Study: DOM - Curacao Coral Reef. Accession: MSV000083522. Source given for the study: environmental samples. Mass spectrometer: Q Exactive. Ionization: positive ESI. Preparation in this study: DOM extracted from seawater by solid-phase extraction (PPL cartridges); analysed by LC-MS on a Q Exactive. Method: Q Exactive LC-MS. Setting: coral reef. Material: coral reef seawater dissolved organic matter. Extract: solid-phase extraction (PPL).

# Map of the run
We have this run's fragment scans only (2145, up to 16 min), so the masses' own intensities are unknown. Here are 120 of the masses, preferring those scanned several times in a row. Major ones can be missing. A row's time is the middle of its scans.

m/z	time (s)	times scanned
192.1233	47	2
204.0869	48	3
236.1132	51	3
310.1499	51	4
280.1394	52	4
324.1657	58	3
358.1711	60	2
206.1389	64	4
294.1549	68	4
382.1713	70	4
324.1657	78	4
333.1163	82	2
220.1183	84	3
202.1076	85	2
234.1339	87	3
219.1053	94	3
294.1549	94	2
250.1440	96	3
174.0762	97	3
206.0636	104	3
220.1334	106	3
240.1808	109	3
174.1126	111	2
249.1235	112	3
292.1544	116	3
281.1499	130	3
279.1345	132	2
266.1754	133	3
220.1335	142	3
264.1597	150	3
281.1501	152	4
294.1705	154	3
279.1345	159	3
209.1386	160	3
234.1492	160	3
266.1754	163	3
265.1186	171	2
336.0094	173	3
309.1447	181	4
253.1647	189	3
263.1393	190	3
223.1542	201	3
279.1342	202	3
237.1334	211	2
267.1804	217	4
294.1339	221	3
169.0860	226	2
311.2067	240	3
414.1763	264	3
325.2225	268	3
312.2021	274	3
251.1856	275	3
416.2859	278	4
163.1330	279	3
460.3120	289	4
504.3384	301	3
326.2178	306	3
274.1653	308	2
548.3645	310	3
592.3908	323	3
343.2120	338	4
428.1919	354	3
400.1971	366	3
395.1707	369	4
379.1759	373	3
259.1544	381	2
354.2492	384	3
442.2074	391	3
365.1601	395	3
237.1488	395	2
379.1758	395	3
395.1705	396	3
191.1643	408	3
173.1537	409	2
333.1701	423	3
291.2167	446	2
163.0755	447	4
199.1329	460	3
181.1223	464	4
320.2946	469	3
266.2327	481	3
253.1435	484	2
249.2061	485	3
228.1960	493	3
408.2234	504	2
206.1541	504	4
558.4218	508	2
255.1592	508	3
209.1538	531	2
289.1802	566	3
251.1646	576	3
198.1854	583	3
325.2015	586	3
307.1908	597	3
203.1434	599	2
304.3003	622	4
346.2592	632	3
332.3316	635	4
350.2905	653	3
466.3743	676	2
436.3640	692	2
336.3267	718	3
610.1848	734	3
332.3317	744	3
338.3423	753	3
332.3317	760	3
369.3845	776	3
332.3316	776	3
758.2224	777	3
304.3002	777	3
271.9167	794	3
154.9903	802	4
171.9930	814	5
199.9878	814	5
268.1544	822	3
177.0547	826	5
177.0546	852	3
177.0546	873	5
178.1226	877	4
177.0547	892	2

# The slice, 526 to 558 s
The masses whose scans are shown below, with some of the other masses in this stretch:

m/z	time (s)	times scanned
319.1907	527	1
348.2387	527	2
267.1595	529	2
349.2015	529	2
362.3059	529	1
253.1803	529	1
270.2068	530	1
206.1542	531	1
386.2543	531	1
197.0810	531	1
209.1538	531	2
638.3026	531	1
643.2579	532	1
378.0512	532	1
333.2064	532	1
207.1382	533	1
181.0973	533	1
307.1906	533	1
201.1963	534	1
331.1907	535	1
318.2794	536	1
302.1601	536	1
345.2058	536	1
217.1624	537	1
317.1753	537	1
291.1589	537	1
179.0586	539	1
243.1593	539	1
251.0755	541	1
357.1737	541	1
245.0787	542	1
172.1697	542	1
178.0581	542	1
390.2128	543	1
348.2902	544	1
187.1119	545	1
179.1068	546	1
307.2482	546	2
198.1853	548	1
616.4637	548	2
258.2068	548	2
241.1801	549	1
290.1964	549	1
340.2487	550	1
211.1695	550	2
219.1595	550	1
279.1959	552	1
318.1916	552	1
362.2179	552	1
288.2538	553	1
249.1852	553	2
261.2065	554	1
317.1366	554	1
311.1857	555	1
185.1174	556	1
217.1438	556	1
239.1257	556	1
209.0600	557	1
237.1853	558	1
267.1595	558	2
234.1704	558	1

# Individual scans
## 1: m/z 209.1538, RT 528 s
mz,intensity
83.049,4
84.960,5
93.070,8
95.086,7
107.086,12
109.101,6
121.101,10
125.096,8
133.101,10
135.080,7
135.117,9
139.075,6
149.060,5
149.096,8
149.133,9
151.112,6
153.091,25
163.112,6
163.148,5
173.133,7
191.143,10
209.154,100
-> Ion formula C13H21O2+; adduct and structure open. (p = 1.00).
Peak formulas, by exact mass:
- 209.154 precursor
- 191.143 C13H19O+ loss of H2O
- 173.133 C13H17+ loss of 2 H2O
- 163.148 C12H19+ loss of CH2O2
- 163.112 C11H15O+ loss of C2H6O
- 153.091 C9H13O2+ loss of C4H8
- 151.112 C10H15O+ loss of C3H6O
- 149.133 C11H17+ loss of C2H4O2
- 149.096 C10H13O+ loss of C3H8O
- 139.075 C8H11O2+ loss of C5H10
- 135.117 C10H15+ loss of C3H6O2
- 135.080 C9H11O+ loss of C4H10O
- 133.101 C10H13+ loss of C3H8O2
- 125.096 C8H13O+ loss of C5H8O
- 121.101 C9H13+ loss of C4H8O2
- 109.101 C8H13+
- 107.086 C8H11+
- 95.086 C7H11+
- 93.070 C7H9+
- 83.049 C5H7O+

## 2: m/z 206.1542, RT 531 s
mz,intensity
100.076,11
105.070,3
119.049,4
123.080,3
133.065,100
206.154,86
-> Ion C13H20NO+, likely [M+H]+ of C13H19NO; structure open. (p = 0.99). Class: Benzene and substituted derivatives.
Peak formulas, by exact mass:
- 206.154 precursor
- 133.065 C9H9O+ loss of C4H11N
- 119.049 C8H7O+ loss of C5H13N
- 100.076 C5H10NO+

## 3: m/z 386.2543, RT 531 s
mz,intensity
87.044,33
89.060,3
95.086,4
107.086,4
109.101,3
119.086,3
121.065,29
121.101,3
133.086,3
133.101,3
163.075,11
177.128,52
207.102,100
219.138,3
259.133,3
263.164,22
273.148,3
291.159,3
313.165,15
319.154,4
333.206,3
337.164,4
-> Likely Cc1cc(CCC(=O)OCCOCCOCCO)cc(C(C)(C)C)c1O (C20H32O6, [M+NH4]+). (p = 0.78).
Ranked candidates for C20H32O6 [M+NH4]+:
- 0.78 Cc1cc(CCC(=O)OCCOCCOCCO)cc(C(C)(C)C)c1O
- 0.22 not listed
Peak formulas, by exact mass:
- 313.165 C16H25O6+ (*c1cc(CCC(=O)OCCOCCOCCO)cc(C)c1O)
- 207.102 C12H15O3+
- 177.128 C12H17O+ (*Cc1cc(C)c(O)c(C(C)(C)C)c1)
- 163.075 C10H11O2+
- 121.065 C8H9O+
- 87.044 C4H7O2+

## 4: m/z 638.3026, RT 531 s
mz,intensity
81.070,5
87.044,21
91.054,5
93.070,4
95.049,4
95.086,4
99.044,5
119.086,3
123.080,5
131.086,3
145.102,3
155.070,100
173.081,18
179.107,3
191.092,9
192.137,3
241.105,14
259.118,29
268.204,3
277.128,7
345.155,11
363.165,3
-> Likely CC(O)CC(=O)OC(C)CC(=O)OC(C)CC(=O)OC(C)CC(=O)OC(C)CC(=O)OC(C)CC(=O)OC(C)CC(=O)O (C28H44O15, [M+NH4]+). (p = 0.73). Class: Carboxylic acids and derivatives.
Ranked candidates for C28H44O15 [M+NH4]+:
- 0.73 CC(O)CC(=O)OC(C)CC(=O)OC(C)CC(=O)OC(C)CC(=O)OC(C)CC(=O)OC(C)CC(=O)OC(C)CC(=O)O
- 0.27 not listed
Peak formulas, by exact mass:
- 345.155 C16H25O8+
- 277.128 C12H21O7+
- 259.118 C12H19O6+
- 191.092 C8H15O5+
- 173.081 C8H13O4+
- 155.070 C8H11O3+
- 123.080 C8H11O+
- 99.044 C5H7O2+
- 95.086 C7H11+
- 93.070 C7H9+
- 91.054 C7H7+
- 87.044 C4H7O2+
- 81.070 C6H9+

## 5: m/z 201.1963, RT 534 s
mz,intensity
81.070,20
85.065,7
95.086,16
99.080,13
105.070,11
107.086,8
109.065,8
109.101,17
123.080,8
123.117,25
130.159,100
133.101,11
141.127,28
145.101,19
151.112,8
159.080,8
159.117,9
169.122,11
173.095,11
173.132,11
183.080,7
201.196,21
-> Ion C11H25N2O+, likely [M+H]+ of C11H24N2O; structure open. (p = 0.94).
Peak formulas, by exact mass:
- 201.196 precursor
- 141.127 C9H17O+ loss of C2H8N2
- 130.159 C8H20N+ loss of C3H5NO
- 123.117 C9H15+
- 109.101 C8H13+
- 109.065 C7H9O+
- 107.086 C8H11+
- 105.070 C8H9+
- 99.080 C6H11O+
- 95.086 C7H11+
- 85.065 C5H9O+
- 81.070 C6H9+

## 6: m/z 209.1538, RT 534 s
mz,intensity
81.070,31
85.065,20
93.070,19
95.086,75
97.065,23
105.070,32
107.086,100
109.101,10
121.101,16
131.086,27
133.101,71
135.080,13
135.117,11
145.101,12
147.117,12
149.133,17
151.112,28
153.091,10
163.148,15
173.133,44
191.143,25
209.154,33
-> Ion formula C13H21O2+; adduct and structure open. (p = 1.00).
Peak formulas, by exact mass:
- 209.154 precursor
- 191.143 C13H19O+ loss of H2O
- 173.133 C13H17+ loss of 2 H2O
- 163.148 C12H19+ loss of CH2O2
- 153.091 C9H13O2+ loss of C4H8
- 151.112 C10H15O+ loss of C3H6O
- 149.133 C11H17+ loss of C2H4O2
- 147.117 C11H15+ loss of C2H6O2
- 145.101 C11H13+
- 135.117 C10H15+ loss of C3H6O2
- 135.080 C9H11O+ loss of C4H10O
- 133.101 C10H13+ loss of C3H8O2
- 131.086 C10H11+
- 121.101 C9H13+ loss of C4H8O2
- 109.101 C8H13+
- 107.086 C8H11+
- 105.070 C8H9+
- 97.065 C6H9O+
- 95.086 C7H11+
- 93.070 C7H9+
- 85.065 C5H9O+
- 81.070 C6H9+

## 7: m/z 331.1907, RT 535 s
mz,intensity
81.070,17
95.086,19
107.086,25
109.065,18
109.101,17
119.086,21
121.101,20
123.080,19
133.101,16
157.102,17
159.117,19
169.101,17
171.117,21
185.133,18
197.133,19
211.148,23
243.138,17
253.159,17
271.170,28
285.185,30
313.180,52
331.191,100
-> Ion formula C20H27O4+; adduct and structure open. (p = 1.00).
Peak formulas, by exact mass:
- 331.191 precursor
- 313.180 C20H25O3+ loss of H2O
- 285.185 C19H25O2+ loss of CH2O2
- 271.170 C18H23O2+ loss of C2H4O2
- 253.159 C18H21O+ loss of C2H6O3
- 243.138 C16H19O2+ loss of C4H8O2
- 211.148 C16H19+
- 197.133 C15H17+
- 185.133 C14H17+
- 171.117 C13H15+
- 169.101 C13H13+
- 159.117 C12H15+
- 157.102 C12H13+
- 133.101 C10H13+
- 123.080 C8H11O+
- 121.101 C9H13+
- 119.086 C9H11+
- 109.101 C8H13+
- 109.065 C7H9O+
- 107.086 C8H11+
- 95.086 C7H11+
- 81.070 C6H9+

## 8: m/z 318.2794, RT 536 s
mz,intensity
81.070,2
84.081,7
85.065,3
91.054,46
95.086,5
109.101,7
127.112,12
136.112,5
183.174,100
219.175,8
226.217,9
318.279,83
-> Ion formula C21H36NO+; adduct and structure open. (p = 1.00). Class: Benzene and substituted derivatives.
Peak formulas, by exact mass:
- 318.279 precursor
- 226.217 C14H28NO+ loss of C7H8
- 219.175 C15H23O+ loss of C6H13N
- 183.174 C12H23O+
- 136.112 C9H14N+
- 127.112 C8H15O+
- 109.101 C8H13+
- 95.086 C7H11+
- 91.054 C7H7+
- 84.081 C5H10N+

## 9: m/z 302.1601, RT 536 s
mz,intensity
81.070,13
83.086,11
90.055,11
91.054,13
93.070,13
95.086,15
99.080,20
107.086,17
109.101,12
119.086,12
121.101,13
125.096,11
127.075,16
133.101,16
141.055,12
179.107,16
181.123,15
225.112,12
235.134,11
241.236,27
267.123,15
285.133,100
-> Ion formula C14H24NO6+; adduct and structure open. (p = 0.98).
Peak formulas, by exact mass:
- 285.133 C14H21O6+ loss of NH3
- 267.123 C14H19O5+ loss of H2O + NH3
- 225.112 C12H17O4+ loss of C2H7NO2
- 181.123 C11H17O2+
- 179.107 C11H15O2+
- 141.055 C7H9O3+
- 133.101 C10H13+
- 127.075 C7H11O2+
- 125.096 C8H13O+
- 121.101 C9H13+
- 119.086 C9H11+
- 109.101 C8H13+
- 107.086 C8H11+
- 99.080 C6H11O+
- 95.086 C7H11+
- 93.070 C7H9+
- 91.054 C7H7+
- 83.086 C6H11+
- 81.070 C6H9+

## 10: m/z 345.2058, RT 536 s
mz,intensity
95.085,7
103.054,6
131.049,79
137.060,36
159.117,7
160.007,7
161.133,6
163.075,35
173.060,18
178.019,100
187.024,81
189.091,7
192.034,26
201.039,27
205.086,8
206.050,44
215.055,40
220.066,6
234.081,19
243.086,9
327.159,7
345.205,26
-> Fragments with one fitting formula: 161.133 C12H17+, 159.117 C12H15+, 137.060 C8H9O2+, 103.054 C8H7+, 95.085 C7H11+.

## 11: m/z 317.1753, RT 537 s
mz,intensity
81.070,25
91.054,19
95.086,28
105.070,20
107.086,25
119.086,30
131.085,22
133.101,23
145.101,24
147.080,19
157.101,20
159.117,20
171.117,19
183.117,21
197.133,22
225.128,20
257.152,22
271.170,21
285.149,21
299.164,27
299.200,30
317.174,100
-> Ion formula C19H25O4+; adduct and structure open. (p = 1.00).
Peak formulas, by exact mass:
- 317.174 precursor
- 299.164 C19H23O3+ loss of H2O
- 285.149 C18H21O3+ loss of CH4O
- 271.170 C18H23O2+ loss of CH2O2
- 225.128 C16H17O+ loss of C3H8O3
- 197.133 C15H17+
- 183.117 C14H15+
- 171.117 C13H15+
- 159.117 C12H15+
- 157.101 C12H13+
- 147.080 C10H11O+
- 145.101 C11H13+
- 133.101 C10H13+
- 131.085 C10H11+
- 119.086 C9H11+
- 107.086 C8H11+
- 105.070 C8H9+
- 95.086 C7H11+
- 91.054 C7H7+
- 81.070 C6H9+

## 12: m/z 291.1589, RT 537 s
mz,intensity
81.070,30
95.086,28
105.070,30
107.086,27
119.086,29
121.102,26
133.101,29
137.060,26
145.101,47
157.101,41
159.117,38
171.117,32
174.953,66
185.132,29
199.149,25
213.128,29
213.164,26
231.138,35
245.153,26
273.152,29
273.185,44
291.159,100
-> Best ion formula, uncertain: C17H23O4+. (p = 0.57).
Peak formulas, by exact mass:
- 291.159 precursor
- 245.153 C16H21O2+ loss of CH2O2
- 231.138 C15H19O2+ loss of C2H4O2
- 213.164 C16H21+ loss of CH2O4
- 213.128 C15H17O+ loss of C2H6O3
- 199.149 C15H19+ loss of C2H4O4
- 185.132 C14H17+
- 171.117 C13H15+
- 159.117 C12H15+
- 157.101 C12H13+
- 145.101 C11H13+
- 137.060 C8H9O2+
- 133.101 C10H13+
- 121.102 C9H13+
- 119.086 C9H11+
- 107.086 C8H11+
- 105.070 C8H9+
- 95.086 C7H11+
- 81.070 C6H9+

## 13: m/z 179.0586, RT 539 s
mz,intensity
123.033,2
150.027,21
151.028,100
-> Probably not a sample metabolite as such: calcium adduct ion, CaC4H12N4Na+. (p = 0.51)

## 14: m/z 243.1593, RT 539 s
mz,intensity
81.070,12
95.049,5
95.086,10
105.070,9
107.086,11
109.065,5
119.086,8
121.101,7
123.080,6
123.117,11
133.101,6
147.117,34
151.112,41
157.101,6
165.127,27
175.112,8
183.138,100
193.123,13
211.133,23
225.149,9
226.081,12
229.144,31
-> Ion formula C13H23O4+; adduct and structure open. (p = 1.00).
Peak formulas, by exact mass:
- 229.144 C12H21O4+ loss of CH2
- 225.149 C13H21O3+ loss of H2O
- 211.133 C12H19O3+ loss of CH4O
- 193.123 C12H17O2+
- 183.138 C11H19O2+ loss of C2H4O2
- 175.112 C12H15O+
- 165.127 C11H17O+ loss of C2H6O3
- 157.101 C12H13+
- 151.112 C10H15O+ loss of C3H8O3
- 147.117 C11H15+
- 133.101 C10H13+
- 123.117 C9H15+
- 123.080 C8H11O+
- 121.101 C9H13+
- 119.086 C9H11+
- 109.065 C7H9O+
- 107.086 C8H11+
- 105.070 C8H9+
- 95.086 C7H11+
- 95.049 C6H7O+
- 81.070 C6H9+

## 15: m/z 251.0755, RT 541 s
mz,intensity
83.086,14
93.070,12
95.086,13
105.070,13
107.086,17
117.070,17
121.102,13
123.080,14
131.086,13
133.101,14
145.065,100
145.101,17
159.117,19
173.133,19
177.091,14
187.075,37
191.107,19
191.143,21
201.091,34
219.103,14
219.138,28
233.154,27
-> Fragments with one fitting formula: 159.117 C12H15+, 145.101 C11H13+, 133.101 C10H13+, 131.086 C10H11+, 123.080 C8H11O+, 121.102 C9H13+, 117.070 C9H9+, 107.086 C8H11+, 105.070 C8H9+, 95.086 C7H11+, 93.070 C7H9+, 83.086 C6H11+.

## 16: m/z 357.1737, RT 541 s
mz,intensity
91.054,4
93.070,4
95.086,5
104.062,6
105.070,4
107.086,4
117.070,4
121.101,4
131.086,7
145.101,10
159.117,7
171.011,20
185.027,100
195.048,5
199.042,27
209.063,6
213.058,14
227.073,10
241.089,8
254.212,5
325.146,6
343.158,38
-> Ion C18H29O5S+, likely [M+H]+ of C18H28O5S; structure open. (p = 0.99).
Peak formulas, by exact mass:
- 343.158 C17H27O5S+ loss of CH2
- 325.146 C17H25O4S+ loss of CH4O
- 241.089 C12H17O3S+
- 227.073 C11H15O3S+
- 213.058 C10H13O3S+
- 209.063 C11H13O2S+
- 199.042 C9H11O3S+
- 195.048 C10H11O2S+
- 185.027 C8H9O3S+
- 171.011 C7H7O3S+
- 159.117 C12H15+
- 145.101 C11H13+
- 131.086 C10H11+
- 117.070 C9H9+
- 107.086 C8H11+
- 95.086 C7H11+
- 91.054 C7H7+

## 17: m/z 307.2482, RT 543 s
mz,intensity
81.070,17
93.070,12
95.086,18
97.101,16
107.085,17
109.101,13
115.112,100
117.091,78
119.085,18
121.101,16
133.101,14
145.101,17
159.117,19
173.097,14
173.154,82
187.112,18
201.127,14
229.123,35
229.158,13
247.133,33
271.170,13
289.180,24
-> Ion C16H35O5+, likely [M+H]+ of C16H34O5; structure open. (p = 0.97).
Ranked candidates for C16H34O5 [M+H]+:
- 0.09 CCCCOCC(C)OCC(C)OCC(C)OCC(C)O
- 0.04 2-[2-[2-(2-butoxypropoxy)propoxy]propoxy]propan-1-ol, CCCCOC(C)COC(C)COC(C)COC(C)CO
- 0.87 not listed
Peak formulas, by exact mass:
- 173.154 C10H21O2+
- 159.117 C12H15+
- 145.101 C11H13+
- 133.101 C10H13+
- 121.101 C9H13+
- 119.085 C9H11+
- 117.091 C6H13O2+
- 115.112 C7H15O+
- 109.101 C8H13+
- 107.085 C8H11+
- 97.101 C7H13+
- 95.086 C7H11+
- 93.070 C7H9+
- 81.070 C6H9+

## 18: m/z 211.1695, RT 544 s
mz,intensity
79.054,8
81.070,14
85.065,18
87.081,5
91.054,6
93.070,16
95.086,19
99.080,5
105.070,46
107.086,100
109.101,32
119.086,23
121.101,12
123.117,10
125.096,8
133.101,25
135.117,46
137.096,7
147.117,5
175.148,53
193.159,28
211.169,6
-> Ion C13H23O2+, likely [M+H]+ of C13H22O2; structure open. (p = 0.88).
Peak formulas, by exact mass:
- 211.169 precursor
- 193.159 C13H21O+ loss of H2O
- 175.148 C13H19+ loss of 2 H2O
- 147.117 C11H15+
- 137.096 C9H13O+ loss of C4H10O
- 135.117 C10H15+ loss of C3H8O2
- 133.101 C10H13+
- 125.096 C8H13O+ loss of C5H10O
- 123.117 C9H15+ loss of C4H8O2
- 121.101 C9H13+ loss of C4H10O2
- 109.101 C8H13+
- 107.086 C8H11+
- 105.070 C8H9+
- 99.080 C6H11O+
- 95.086 C7H11+
- 93.070 C7H9+
- 91.054 C7H7+
- 87.081 C5H11O+
- 85.065 C5H9O+
- 81.070 C6H9+
- 79.054 C6H7+

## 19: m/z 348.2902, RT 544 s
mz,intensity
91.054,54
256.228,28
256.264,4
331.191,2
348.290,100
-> Ion formula C22H38NO2+; adduct and structure open. (p = 1.00).
Peak formulas, by exact mass:
- 348.290 precursor
- 256.264 C16H34NO+ loss of C6H4O
- 256.228 C15H30NO2+ loss of C7H8
- 91.054 C7H7+

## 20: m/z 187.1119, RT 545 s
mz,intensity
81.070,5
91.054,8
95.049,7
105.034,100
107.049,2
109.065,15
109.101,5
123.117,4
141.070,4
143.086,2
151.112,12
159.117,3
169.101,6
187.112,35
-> Ion formula C13H15O+; adduct and structure open. (p = 1.00).
Peak formulas, by exact mass:
- 187.112 precursor
- 169.101 C13H13+ loss of H2O
- 109.065 C7H9O+ loss of C6H6
- 105.034 C7H5O+ loss of C6H10
- 95.049 C6H7O+ loss of C7H8
- 91.054 C7H7+ loss of C6H8O
- 81.070 C6H9+

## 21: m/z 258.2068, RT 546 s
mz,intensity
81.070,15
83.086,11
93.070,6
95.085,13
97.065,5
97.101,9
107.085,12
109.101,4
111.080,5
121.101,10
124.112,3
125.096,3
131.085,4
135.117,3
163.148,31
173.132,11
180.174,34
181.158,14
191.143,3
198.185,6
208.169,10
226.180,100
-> Ion C14H28NO3+, likely [M+H]+ of C14H27NO3; structure open. (p = 0.99).
Ranked candidates for C14H27NO3 [M+H]+:
- 0.09 COC(=O)CCCCCCCCCCCC(N)=O (in silico)
- 0.03 14-amino-14-oxotetradecanoic acid, NC(=O)CCCCCCCCCCCCC(=O)O (in silico)
- 0.88 not listed
Peak formulas, by exact mass:
- 226.180 C13H24NO2+ loss of CH4O
- 208.169 C13H22NO+
- 198.185 C12H24NO+ loss of C2H4O2
- 181.158 C12H21O+ loss of C2H7NO2
- 180.174 C12H22N+ loss of C2H6O3
- 173.132 C13H17+
- 163.148 C12H19+
- 121.101 C9H13+
- 111.080 C7H11O+
- 107.085 C8H11+
- 97.101 C7H13+
- 97.065 C6H9O+
- 95.085 C7H11+
- 93.070 C7H9+
- 83.086 C6H11+
- 81.070 C6H9+

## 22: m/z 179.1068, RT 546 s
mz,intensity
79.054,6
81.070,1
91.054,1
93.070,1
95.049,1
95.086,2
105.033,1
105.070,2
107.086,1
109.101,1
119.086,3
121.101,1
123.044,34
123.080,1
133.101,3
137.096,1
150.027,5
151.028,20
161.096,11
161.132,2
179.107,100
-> Ion C11H15O2+, likely [M+H]+ of C11H14O2; structure open. (p = 0.94).
Peak formulas, by exact mass:
- 179.107 precursor
- 161.096 C11H13O+ loss of H2O
- 133.101 C10H13+ loss of CH2O2
- 123.044 C7H7O2+ loss of C4H8
- 119.086 C9H11+ loss of C2H4O2
- 105.070 C8H9+ loss of C3H6O2
- 95.086 C7H11+ loss of C4H4O2
- 79.054 C6H7+

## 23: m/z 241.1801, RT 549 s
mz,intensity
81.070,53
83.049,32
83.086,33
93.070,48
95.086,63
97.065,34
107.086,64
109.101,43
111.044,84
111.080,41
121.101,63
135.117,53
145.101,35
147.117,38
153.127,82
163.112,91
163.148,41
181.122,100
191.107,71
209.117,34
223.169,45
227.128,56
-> Ion formula C14H25O3+; adduct and structure open. (p = 0.99).
Peak formulas, by exact mass:
- 223.169 C14H23O2+ loss of H2O
- 181.122 C11H17O2+ loss of C3H8O
- 163.148 C12H19+ loss of C2H6O3
- 163.112 C11H15O+
- 153.127 C10H17O+ loss of C4H8O2
- 147.117 C11H15+
- 145.101 C11H13+
- 135.117 C10H15+
- 121.101 C9H13+
- 111.080 C7H11O+
- 111.044 C6H7O2+
- 109.101 C8H13+
- 107.086 C8H11+
- 97.065 C6H9O+
- 95.086 C7H11+
- 93.070 C7H9+
- 83.086 C6H11+
- 83.049 C5H7O+
- 81.070 C6H9+

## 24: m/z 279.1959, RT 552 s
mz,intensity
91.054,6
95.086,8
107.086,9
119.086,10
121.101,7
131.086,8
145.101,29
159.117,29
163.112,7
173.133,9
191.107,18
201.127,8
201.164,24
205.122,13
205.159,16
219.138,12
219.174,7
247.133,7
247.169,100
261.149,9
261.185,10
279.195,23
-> Ion formula C17H27O3+; adduct and structure open. (p = 1.00).
Peak formulas, by exact mass:
- 279.195 precursor
- 261.185 C17H25O2+ loss of H2O
- 247.169 C16H23O2+ loss of CH4O
- 219.174 C15H23O+ loss of C2H4O2
- 219.138 C14H19O2+ loss of C3H8O
- 205.159 C14H21O+ loss of C3H6O2
- 205.122 C13H17O2+ loss of C4H10O
- 201.164 C15H21+ loss of C2H6O3
- 201.127 C14H17O+
- 191.107 C12H15O2+ loss of C5H12O
- 173.133 C13H17+
- 163.112 C11H15O+
- 159.117 C12H15+
- 145.101 C11H13+
- 131.086 C10H11+
- 121.101 C9H13+
- 119.086 C9H11+
- 107.086 C8H11+
- 95.086 C7H11+
- 91.054 C7H7+

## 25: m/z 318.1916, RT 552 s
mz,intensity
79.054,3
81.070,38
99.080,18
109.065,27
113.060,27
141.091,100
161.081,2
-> Ion C15H28NO6+, likely [M+NH4]+ of C15H24O6; structure open. (p = 0.98).
Peak formulas, by exact mass:
- 141.091 C8H13O2+
- 113.060 C6H9O2+
- 109.065 C7H9O+
- 99.080 C6H11O+
- 81.070 C6H9+

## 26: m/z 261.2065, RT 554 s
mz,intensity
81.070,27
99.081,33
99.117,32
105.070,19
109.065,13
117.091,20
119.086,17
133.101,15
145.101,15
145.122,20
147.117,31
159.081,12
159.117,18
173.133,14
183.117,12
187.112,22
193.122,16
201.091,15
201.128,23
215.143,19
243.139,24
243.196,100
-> Ion C14H29O4+, likely [M+H]+ of C14H28O4; structure open. (p = 1.00). Class: Fatty Acyls.
Peak formulas, by exact mass:
- 243.196 C14H27O3+ loss of H2O
- 173.133 C13H17+
- 159.117 C12H15+
- 147.117 C11H15+
- 145.122 C8H17O2+
- 145.101 C11H13+
- 133.101 C10H13+
- 119.086 C9H11+
- 117.091 C6H13O2+
- 109.065 C7H9O+
- 105.070 C8H9+
- 99.117 C7H15+
- 99.081 C6H11O+
- 81.070 C6H9+

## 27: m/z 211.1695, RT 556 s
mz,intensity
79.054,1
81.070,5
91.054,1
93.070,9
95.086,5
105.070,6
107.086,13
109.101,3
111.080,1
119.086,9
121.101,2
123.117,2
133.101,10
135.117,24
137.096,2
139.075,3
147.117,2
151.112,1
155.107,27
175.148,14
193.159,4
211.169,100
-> Ion C13H23O2+, likely [M+H]+ of C13H22O2; structure open. (p = 0.98).
Peak formulas, by exact mass:
- 211.169 precursor
- 193.159 C13H21O+ loss of H2O
- 175.148 C13H19+ loss of 2 H2O
- 155.107 C9H15O2+ loss of C4H8
- 147.117 C11H15+
- 139.075 C8H11O2+ loss of C5H12
- 137.096 C9H13O+ loss of C4H10O
- 135.117 C10H15+ loss of C3H8O2
- 133.101 C10H13+
- 123.117 C9H15+ loss of C4H8O2
- 121.101 C9H13+ loss of C4H10O2
- 109.101 C8H13+
- 107.086 C8H11+
- 105.070 C8H9+
- 95.086 C7H11+
- 93.070 C7H9+
- 91.054 C7H7+
- 81.070 C6H9+
- 79.054 C6H7+

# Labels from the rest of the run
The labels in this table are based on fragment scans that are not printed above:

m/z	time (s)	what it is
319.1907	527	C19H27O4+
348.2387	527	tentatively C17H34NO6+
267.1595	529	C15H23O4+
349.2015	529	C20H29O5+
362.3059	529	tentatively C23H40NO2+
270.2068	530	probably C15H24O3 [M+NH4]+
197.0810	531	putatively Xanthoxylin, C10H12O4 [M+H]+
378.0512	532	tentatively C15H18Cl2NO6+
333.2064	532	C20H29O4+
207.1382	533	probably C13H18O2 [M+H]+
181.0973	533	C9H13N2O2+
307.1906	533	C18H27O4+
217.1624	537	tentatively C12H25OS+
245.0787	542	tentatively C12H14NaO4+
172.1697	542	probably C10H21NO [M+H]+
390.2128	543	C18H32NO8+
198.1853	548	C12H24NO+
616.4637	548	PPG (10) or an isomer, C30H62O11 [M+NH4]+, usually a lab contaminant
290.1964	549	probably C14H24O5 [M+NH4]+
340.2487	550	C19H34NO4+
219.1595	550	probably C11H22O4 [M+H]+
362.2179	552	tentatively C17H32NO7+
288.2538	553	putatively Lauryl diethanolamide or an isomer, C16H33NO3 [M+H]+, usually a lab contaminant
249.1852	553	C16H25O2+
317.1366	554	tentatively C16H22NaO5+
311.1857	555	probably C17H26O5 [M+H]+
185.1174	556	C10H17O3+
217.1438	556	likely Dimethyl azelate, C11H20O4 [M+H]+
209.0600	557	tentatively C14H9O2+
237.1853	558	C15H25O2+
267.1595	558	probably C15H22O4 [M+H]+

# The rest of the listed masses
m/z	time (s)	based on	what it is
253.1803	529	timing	probably [M+H]+ of the molecule that gives 270.2068 (C15H24O3)
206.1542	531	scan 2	probably C13H19NO [M+H]+
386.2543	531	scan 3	likely Cc1cc(CCC(=O)OCCOCCOCCO)cc(C(C)(C)C)c1O, C20H32O6 [M+NH4]+, usually a lab contaminant
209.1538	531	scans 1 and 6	C13H21O2+
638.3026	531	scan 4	likely CC(O)CC(=O)OC(C)CC(=O)OC(C)CC(=O)OC(C)CC(=O)OC(C)CC(=O)OC(C)CC(=O)OC(C)CC(=O)O, C28H44O15 [M+NH4]+, usually a lab contaminant
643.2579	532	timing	probably [M+Na]+ of the molecule that gives 638.3026 (C28H44O15), usually a lab contaminant
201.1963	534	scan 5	probably C11H24N2O [M+H]+
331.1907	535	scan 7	C20H27O4+
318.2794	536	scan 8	C21H36NO+
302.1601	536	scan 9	C14H24NO6+
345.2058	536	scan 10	unknown
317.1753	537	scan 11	C19H25O4+
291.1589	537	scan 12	tentatively C17H23O4+
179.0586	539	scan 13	probably a calcium adduct ion
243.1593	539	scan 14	C13H23O4+
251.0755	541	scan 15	unknown
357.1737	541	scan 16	probably C18H28O5S [M+H]+
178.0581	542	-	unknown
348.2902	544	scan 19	C22H38NO2+
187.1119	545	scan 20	C13H15O+
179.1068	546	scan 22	probably C11H14O2 [M+H]+
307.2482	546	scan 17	probably C16H34O5 [M+H]+
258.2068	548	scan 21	probably C14H27NO3 [M+H]+
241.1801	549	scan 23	C14H25O3+
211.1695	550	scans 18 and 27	probably C13H22O2 [M+H]+
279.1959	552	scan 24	C17H27O3+
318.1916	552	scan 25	probably C15H24O6 [M+NH4]+
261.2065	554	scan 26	probably C14H28O4 [M+H]+
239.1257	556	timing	probably [M+Na]+ of the molecule that gives 217.1438 (likely Dimethyl azelate)
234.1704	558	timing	probably [M+NH4]+ of the molecule that gives 217.1438 (likely Dimethyl azelate)

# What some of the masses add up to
- At 530 s, 2 masses probably come from one molecule, C15H24O3: 270.2068 [M+NH4]+ and 253.1803 [M+H]+.
- At 531 s, 2 masses probably come from one molecule, likely CC(O)CC(=O)OC(C)CC(=O)OC(C)CC(=O)OC(C)CC(=O)OC(C)CC(=O)OC(C)CC(=O)OC(C)CC(=O)O (C28H44O15), usually a lab contaminant: 638.3026 [M+NH4]+ and 643.2579 [M+Na]+.
- At 556 s, 3 masses probably come from one molecule, likely Dimethyl azelate (C11H20O4): 217.1438 [M+H]+, 239.1257 [M+Na]+ and 234.1704 [M+NH4]+.